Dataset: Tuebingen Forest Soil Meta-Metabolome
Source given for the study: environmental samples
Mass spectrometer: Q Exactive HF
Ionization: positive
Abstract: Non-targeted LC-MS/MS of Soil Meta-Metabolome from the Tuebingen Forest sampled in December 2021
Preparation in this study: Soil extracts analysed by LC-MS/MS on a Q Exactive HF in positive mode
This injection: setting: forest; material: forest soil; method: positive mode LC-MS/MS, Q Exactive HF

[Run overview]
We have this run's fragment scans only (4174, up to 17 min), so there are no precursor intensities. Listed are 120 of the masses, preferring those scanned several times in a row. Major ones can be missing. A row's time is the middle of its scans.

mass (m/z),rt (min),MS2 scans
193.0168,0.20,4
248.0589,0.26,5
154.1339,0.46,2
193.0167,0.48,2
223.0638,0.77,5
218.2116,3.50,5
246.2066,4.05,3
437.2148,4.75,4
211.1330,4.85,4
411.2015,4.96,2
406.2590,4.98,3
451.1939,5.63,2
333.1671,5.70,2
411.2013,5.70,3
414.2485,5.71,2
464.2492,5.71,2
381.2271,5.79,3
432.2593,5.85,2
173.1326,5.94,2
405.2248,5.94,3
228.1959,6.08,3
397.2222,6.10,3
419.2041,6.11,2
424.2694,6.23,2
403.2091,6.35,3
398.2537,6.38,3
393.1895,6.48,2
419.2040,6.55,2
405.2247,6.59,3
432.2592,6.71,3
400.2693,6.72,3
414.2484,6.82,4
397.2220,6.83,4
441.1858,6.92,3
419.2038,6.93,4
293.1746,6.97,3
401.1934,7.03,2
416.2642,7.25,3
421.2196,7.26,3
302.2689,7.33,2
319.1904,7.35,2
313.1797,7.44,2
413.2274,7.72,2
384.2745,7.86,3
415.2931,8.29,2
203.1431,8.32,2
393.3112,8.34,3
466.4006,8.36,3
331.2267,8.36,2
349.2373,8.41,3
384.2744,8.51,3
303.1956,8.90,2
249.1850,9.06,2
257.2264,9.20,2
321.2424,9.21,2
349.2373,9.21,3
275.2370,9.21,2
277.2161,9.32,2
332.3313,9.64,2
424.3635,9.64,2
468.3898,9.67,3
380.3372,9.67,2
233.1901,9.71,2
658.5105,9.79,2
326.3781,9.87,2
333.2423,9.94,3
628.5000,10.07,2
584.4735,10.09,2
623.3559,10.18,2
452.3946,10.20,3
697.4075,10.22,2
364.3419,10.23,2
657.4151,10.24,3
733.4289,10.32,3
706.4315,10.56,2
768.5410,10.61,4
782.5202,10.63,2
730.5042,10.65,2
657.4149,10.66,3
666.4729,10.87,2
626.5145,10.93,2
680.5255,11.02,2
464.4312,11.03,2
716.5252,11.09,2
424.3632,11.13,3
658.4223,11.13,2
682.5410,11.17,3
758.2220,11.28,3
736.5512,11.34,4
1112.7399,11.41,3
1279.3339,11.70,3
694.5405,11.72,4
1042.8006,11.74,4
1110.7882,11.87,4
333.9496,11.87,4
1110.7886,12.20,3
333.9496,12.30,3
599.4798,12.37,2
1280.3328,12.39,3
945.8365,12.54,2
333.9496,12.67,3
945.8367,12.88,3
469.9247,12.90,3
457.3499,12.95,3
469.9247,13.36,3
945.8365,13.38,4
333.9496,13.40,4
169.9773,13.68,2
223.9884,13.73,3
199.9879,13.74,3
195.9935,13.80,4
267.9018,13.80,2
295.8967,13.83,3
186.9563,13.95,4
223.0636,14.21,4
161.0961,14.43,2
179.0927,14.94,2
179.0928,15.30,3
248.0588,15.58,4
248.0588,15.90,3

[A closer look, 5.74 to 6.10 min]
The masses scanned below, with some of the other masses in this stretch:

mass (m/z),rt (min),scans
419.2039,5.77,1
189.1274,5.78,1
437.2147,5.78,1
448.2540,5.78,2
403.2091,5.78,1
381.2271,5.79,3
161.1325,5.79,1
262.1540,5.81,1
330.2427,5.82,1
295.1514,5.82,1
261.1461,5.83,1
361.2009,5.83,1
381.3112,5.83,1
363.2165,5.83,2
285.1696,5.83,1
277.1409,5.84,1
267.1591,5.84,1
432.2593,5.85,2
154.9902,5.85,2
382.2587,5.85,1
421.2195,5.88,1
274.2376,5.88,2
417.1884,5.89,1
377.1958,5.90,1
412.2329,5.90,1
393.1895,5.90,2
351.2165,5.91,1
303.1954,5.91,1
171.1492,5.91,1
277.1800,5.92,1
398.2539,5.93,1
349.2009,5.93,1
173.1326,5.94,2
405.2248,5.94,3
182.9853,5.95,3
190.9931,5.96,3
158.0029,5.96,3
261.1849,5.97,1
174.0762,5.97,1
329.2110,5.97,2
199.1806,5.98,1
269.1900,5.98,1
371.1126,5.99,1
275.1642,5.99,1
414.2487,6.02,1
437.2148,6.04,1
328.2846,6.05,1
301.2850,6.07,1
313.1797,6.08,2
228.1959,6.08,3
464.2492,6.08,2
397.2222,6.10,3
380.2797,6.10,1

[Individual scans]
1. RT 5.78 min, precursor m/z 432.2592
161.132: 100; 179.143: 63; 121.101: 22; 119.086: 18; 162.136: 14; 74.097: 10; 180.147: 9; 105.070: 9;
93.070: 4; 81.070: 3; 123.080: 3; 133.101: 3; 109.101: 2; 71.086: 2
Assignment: Ion formula probably C21H38NO8+. Confidence 0.51.

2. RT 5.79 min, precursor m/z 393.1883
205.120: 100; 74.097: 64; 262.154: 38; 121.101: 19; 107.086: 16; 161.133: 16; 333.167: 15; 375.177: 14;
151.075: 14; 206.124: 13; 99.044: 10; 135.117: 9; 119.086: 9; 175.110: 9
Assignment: Low-mass fragments fit 161.133 C12H17+, 135.117 C10H15+, 107.086 C8H11+, 99.044 C5H7O2+, 74.097 C4H12N+. No formula scored well. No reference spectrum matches.

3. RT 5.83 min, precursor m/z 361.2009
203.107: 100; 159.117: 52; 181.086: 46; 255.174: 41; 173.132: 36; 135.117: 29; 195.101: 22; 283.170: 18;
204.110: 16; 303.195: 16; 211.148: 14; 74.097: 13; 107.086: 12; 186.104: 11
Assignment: C21H29O5+; most likely C21H28O5 as [M+H]+. No structure assigned. Confidence 0.91.
Structure candidates, most likely first:
- 0.19 COC(=O)C1(C)CCCC23COC4C5OC(=O)C=C5C(C)C(CCC12)C43 as [M+H]+
- 0.11 C=C1CC2(C(=O)OC)CC1CCC2C1(C)CCCC2(C)C(=O)OC(=O)C21 as [M+H]+
- 0.06 C=C1CC23CC1CCC2C1(CCCC(C)(C(=O)OC)C1C=O)COC3=O as [M+H]+
- 0.04 methylmitrekaurenate, C=C1CC2(C(=O)O)CC1CCC2C1(C)CCCC(C)(C(=O)OC)C1C(=O)O as [M+H-H2O]+
- 0.03 C=C1C(=O)C23COC(=O)C4C(C)(C(=O)OC)CCCC4(C)C2CCC1C3 as [M+H]+
- 0.57 something else

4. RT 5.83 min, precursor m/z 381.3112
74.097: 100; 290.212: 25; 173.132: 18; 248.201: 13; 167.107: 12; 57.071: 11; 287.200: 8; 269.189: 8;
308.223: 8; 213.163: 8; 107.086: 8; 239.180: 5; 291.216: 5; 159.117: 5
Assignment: Assigned ions: 173.132 C13H17+, 74.097 C4H12N+. Ion formula probably C22H41N2O3+. Confidence 0.58.
Structure candidates for C22H40N2O3 [M+H]+, most likely first:
- 0.14 CC(=O)NC(C)C(=O)C1CCCC(CCCCC(=O)NCC(C)C)CC1C
- 0.07 CC12CCC(O)CC1CCC1C2CCC2(C)C(CNOCCN)CCC12O
- 0.79 something else

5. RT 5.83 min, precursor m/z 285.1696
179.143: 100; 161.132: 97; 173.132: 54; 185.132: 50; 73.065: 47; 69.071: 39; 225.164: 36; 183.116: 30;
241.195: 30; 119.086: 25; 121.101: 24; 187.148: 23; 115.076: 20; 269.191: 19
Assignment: Assigned ions: 179.143 C12H19O+, 161.132 C12H17+. C15H25O5+; most likely C15H24O5 as [M+H]+. No structure assigned. Confidence 0.71.
Structure candidates for C15H24O5 [M+H]+, most likely first:
- 0.27 Dihydroartemisinin, CC1CCC2C(C)C(O)OC3OC4(C)CCC1C32OO4
- 0.73 something else

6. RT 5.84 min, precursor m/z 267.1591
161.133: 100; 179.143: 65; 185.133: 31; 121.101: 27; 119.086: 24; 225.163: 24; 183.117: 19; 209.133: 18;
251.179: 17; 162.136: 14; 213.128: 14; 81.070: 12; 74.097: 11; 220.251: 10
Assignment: Elutes with scan 5, and together they fit one molecule, C15H24O5, as [M+H]+ there and [M+H-H2O]+ here. That would make the ion C15H23O4+.

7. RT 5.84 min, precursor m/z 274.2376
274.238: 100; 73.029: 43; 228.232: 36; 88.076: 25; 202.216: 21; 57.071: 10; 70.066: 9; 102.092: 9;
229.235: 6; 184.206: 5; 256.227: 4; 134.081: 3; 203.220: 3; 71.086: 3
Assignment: Fragment formulas: 228.232 C14H30NO+, 202.216 C12H28NO+, 88.076 C4H10NO+, 73.029 C3H5O2+. Ion formula probably C15H32NO3+. Confidence 0.77.

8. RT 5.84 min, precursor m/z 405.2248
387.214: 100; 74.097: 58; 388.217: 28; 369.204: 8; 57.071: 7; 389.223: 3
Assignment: C21H34NaO6+; most likely C21H34O6 as [M+Na]+. No structure assigned. Confidence 0.92.

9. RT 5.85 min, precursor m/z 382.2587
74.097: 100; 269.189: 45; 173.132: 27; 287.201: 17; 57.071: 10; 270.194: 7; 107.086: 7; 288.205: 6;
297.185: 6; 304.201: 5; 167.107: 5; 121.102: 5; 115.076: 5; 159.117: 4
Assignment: Assigned product ions: 297.185 C20H25O2+, 287.201 C19H27O2+, 173.132 C13H17+, 167.107 C10H15O2+, 107.086 C8H11+, 57.071 C4H9+. Composition C21H36NO5+; not identified further. Confidence 1.00.

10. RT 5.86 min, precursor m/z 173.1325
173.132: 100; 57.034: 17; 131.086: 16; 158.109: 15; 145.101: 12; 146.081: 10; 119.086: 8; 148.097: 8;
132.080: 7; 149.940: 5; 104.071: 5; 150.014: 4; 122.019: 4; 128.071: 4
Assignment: Neutral losses: C2H4 to 145.101, C3H6 to 131.086. Composition C13H17+; not identified further.

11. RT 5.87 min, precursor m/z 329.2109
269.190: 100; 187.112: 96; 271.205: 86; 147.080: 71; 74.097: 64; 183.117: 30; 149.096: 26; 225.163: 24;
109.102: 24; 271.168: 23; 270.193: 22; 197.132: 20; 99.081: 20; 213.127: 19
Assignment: Peaks explained: 269.190 C19H25O+, 187.112 C13H15O+. Composition C21H29O3+; not identified further. Confidence 0.92.

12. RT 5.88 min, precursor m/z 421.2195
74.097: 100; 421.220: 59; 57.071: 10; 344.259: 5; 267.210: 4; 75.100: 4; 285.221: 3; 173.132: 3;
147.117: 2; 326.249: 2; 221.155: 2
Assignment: Ion formula probably C21H34NaO7+. This ion alone may not settle the call. Some main peaks are unassigned, so the spectrum may be mixed.

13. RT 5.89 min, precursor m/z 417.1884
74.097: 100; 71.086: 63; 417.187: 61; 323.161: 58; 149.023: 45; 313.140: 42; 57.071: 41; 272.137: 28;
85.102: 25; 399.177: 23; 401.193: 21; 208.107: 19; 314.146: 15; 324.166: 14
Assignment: Ion formula probably C21H30NaO7+. This ion alone may not settle the call.

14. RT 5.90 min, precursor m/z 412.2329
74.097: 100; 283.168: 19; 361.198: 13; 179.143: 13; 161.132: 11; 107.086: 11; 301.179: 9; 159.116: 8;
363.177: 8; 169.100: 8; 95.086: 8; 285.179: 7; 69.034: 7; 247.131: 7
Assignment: Ion formula probably C21H34NO7+. Confidence 0.83.

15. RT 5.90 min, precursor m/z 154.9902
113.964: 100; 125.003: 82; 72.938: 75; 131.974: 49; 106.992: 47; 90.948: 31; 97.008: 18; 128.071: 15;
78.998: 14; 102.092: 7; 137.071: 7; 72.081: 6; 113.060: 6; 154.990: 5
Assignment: Likely iron adduct ion: FeC4H7N2O+. Confidence 0.90.

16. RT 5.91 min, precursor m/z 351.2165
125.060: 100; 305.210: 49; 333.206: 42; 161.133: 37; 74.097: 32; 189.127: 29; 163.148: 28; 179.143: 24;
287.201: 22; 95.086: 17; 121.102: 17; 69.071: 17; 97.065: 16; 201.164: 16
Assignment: Fragments: 333.206 C20H29O4+, 189.127 C13H17O+, 179.143 C12H19O+, 163.148 C12H19+, 161.133 C12H17+, 125.060 C7H9O2+. C20H31O5+; most likely C20H30O5 as [M+H]+. No structure assigned. Confidence 0.91.

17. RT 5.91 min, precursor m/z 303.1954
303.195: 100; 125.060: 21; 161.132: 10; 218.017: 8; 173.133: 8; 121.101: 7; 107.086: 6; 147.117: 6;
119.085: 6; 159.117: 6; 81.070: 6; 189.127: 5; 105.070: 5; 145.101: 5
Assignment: Composition C19H27O3+; not identified further. Confidence 1.00.

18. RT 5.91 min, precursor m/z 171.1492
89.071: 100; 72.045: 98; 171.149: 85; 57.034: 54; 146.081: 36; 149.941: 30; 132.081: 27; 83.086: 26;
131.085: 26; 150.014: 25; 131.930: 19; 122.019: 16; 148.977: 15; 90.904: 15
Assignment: C9H19N2O+; most likely C9H18N2O as [M+H]+. No structure assigned. Confidence 0.72.

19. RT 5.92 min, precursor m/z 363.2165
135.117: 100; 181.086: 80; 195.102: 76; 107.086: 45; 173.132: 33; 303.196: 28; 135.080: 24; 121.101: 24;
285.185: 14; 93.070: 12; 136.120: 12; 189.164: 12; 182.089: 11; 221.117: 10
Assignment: C21H31O5+; most likely C21H30O5 as [M+H]+. No structure assigned. Confidence 0.97.

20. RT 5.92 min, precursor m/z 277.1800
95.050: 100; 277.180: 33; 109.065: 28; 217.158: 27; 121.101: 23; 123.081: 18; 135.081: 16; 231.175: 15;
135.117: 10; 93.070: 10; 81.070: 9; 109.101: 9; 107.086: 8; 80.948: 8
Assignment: Fragment formulas: 217.158 C15H21O+, 123.081 C8H11O+, 109.065 C7H9O+, 95.050 C6H7O+. Composition C17H25O3+; not identified further. Confidence 1.00. Class: Prenol lipids.

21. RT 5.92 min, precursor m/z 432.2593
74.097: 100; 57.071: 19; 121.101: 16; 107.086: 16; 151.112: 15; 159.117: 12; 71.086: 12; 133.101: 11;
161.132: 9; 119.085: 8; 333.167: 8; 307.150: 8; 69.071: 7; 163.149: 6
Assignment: Peaks explained: 107.086 C8H11+, 74.097 C4H12N+, 57.071 C4H9+. Ion formula probably C21H38NO8+. Confidence 0.58.

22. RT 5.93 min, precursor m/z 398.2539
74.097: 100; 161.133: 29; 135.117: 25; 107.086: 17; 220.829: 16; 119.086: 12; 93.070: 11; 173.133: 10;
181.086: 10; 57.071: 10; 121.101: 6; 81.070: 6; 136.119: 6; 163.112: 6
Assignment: Ion formula probably C21H36NO6+. This ion alone may not settle the call. Confidence 0.88.

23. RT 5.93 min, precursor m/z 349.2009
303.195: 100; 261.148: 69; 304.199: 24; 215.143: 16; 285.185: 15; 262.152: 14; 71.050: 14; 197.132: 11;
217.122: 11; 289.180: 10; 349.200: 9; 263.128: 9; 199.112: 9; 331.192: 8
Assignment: C20H29O5+; most likely C20H28O5 as [M+H]+. No structure assigned. Confidence 0.93.

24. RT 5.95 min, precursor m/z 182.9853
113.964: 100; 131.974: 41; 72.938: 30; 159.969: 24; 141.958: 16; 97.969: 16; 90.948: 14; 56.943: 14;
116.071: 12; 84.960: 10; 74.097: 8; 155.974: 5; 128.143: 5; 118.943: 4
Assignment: Likely inorganic or metal-containing ion. Confidence 0.80.

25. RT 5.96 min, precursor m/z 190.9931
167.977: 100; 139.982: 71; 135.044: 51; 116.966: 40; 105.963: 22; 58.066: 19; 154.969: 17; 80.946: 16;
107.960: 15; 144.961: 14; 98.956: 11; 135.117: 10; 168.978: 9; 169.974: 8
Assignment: Likely inorganic or metal-containing ion. Confidence 0.80.

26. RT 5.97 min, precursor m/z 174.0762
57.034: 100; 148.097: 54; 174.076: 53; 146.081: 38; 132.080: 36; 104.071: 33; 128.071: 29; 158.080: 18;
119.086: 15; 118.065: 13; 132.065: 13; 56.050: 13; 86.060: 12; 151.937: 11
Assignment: Peaks explained: 146.081 C6H12NO3+, 57.034 C3H5O+. Composition C7H12NO4+; not identified further. Confidence 0.98.

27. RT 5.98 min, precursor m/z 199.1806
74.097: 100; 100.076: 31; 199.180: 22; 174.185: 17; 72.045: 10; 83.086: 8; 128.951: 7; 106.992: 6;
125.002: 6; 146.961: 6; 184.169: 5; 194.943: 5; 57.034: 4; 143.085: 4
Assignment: Assigned ions: 100.076 C5H10NO+, 83.086 C6H11+, 74.097 C4H12N+, 72.045 C3H6NO+. C11H23N2O+; most likely C11H22N2O as [M+H]+. No structure assigned. Confidence 0.95. Class: Organic carbonic acids and derivatives.
Structure candidates for C11H22N2O [M+H]+, most likely first:
- 0.45 3-cyclohexyl-1,1-diethylurea, CCN(CC)C(=O)NC1CCCCC1
- 0.55 something else

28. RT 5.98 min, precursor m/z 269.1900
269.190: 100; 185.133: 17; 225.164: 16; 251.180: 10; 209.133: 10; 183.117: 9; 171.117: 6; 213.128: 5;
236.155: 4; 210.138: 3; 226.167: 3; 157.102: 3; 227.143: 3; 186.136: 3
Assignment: Composition C19H25O+; not identified further. Confidence 1.00.

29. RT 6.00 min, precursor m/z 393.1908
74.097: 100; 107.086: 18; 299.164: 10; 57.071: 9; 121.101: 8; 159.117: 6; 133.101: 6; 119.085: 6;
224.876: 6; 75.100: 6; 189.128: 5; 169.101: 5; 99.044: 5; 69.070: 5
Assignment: C21H29O7+; most likely C21H28O7 as [M+H]+. No structure assigned. Some main peaks are unassigned, so the spectrum may be mixed.

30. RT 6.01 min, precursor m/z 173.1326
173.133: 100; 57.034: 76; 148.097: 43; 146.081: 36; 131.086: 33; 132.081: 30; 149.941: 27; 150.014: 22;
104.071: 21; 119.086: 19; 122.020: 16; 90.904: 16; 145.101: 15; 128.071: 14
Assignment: Neutral losses: C2H4 to 145.101, C3H6 to 131.086. Composition C13H17+; not identified further. This scan alone may not settle the call. Some main peaks are unassigned, so the spectrum may be mixed.

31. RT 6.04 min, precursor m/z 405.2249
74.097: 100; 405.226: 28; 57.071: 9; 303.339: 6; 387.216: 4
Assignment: Composition C21H34NaO6+; not identified further. This scan alone may not settle the call. Some main peaks are unassigned, so the spectrum may be mixed.

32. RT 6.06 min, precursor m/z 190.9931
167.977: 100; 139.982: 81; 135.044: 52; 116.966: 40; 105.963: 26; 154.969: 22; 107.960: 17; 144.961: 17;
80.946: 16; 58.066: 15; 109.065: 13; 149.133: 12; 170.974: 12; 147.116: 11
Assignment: Likely inorganic or metal-containing ion. Confidence 0.80.

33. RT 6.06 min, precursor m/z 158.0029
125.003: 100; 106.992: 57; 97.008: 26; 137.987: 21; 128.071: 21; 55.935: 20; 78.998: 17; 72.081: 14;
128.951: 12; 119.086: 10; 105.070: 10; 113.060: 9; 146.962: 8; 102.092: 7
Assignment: No formula scored well. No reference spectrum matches.

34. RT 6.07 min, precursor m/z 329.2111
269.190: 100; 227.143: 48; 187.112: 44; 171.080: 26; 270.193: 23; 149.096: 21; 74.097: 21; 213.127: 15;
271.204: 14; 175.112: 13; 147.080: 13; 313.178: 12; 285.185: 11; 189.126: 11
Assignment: Fragments: 269.190 C19H25O+, 227.143 C16H19O+. Composition C21H29O3+; not identified further. Confidence 1.00.

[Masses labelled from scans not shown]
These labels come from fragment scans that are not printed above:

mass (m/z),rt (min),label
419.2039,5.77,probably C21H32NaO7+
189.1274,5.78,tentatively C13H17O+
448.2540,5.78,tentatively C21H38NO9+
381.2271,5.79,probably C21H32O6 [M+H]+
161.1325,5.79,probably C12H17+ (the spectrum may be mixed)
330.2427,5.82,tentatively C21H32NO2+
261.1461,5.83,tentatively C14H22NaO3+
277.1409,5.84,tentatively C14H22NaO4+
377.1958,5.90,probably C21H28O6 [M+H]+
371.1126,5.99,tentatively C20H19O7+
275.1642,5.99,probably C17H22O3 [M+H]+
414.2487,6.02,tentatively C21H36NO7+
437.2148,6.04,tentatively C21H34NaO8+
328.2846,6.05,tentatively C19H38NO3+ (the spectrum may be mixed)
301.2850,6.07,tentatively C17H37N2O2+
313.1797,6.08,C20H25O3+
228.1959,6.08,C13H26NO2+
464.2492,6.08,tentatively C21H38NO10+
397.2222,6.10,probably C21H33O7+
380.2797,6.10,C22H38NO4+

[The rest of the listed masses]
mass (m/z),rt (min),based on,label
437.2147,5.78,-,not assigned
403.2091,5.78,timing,probably [M+Na]+ of the molecule that gives 381.2271 (C21H32O6)
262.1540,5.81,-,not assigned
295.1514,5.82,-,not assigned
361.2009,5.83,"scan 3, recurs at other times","probably C21H28O5 [M+H]+ (perhaps background, or a peak's tail)"
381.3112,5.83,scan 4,tentatively C22H41N2O3+
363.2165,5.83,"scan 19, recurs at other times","probably C21H30O5 [M+H]+ (perhaps background, or a peak's tail)"
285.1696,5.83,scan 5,probably C15H24O5 [M+H]+
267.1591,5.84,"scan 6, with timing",probably [M+H-H2O]+ of the molecule that gives 285.1696 (C15H24O5)
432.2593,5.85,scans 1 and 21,tentatively C21H38NO8+
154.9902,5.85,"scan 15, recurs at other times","probably an iron adduct ion (perhaps background, or a peak's tail)"
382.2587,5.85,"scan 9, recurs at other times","C21H36NO5+ (perhaps background, or a peak's tail)"
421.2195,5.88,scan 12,tentatively C21H34NaO7+ (the spectrum may be mixed)
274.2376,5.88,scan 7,tentatively C15H32NO3+
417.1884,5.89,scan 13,tentatively C21H30NaO7+
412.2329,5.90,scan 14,tentatively C21H34NO7+
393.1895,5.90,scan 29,probably C21H28O7 [M+H]+ (the spectrum may be mixed)
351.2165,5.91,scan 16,probably C20H30O5 [M+H]+
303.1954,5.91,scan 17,C19H27O3+
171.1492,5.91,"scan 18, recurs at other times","probably C9H18N2O [M+H]+ (perhaps background, or a peak's tail)"
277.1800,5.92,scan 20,C17H25O3+
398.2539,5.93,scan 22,tentatively C21H36NO6+
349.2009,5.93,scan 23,probably C20H28O5 [M+H]+
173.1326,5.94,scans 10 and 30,probably C13H17+
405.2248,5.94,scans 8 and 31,probably C21H34O6 [M+Na]+
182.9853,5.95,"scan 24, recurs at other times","probably an inorganic or metal-containing ion (perhaps background, or a peak's tail)"
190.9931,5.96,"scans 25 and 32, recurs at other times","probably an inorganic or metal-containing ion (perhaps background, or a peak's tail)"
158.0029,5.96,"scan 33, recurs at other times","not assigned (perhaps background, or a peak's tail)"
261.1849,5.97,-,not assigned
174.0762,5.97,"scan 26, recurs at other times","C7H12NO4+ (perhaps background, or a peak's tail)"
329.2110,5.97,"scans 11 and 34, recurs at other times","C21H29O3+ (perhaps background, or a peak's tail)"
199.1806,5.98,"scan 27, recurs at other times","probably C11H22N2O [M+H]+ (perhaps background, or a peak's tail)"
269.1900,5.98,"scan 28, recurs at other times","C19H25O+ (perhaps background, or a peak's tail)"

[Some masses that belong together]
- At 5.79 min, 2 masses probably come from one molecule, C21H32O6: 381.2271 [M+H]+ and 403.2091 [M+Na]+.
- At 5.83 min, 2 masses probably come from one molecule, C15H24O5: 285.1696 [M+H]+ and 267.1591 [M+H-H2O]+.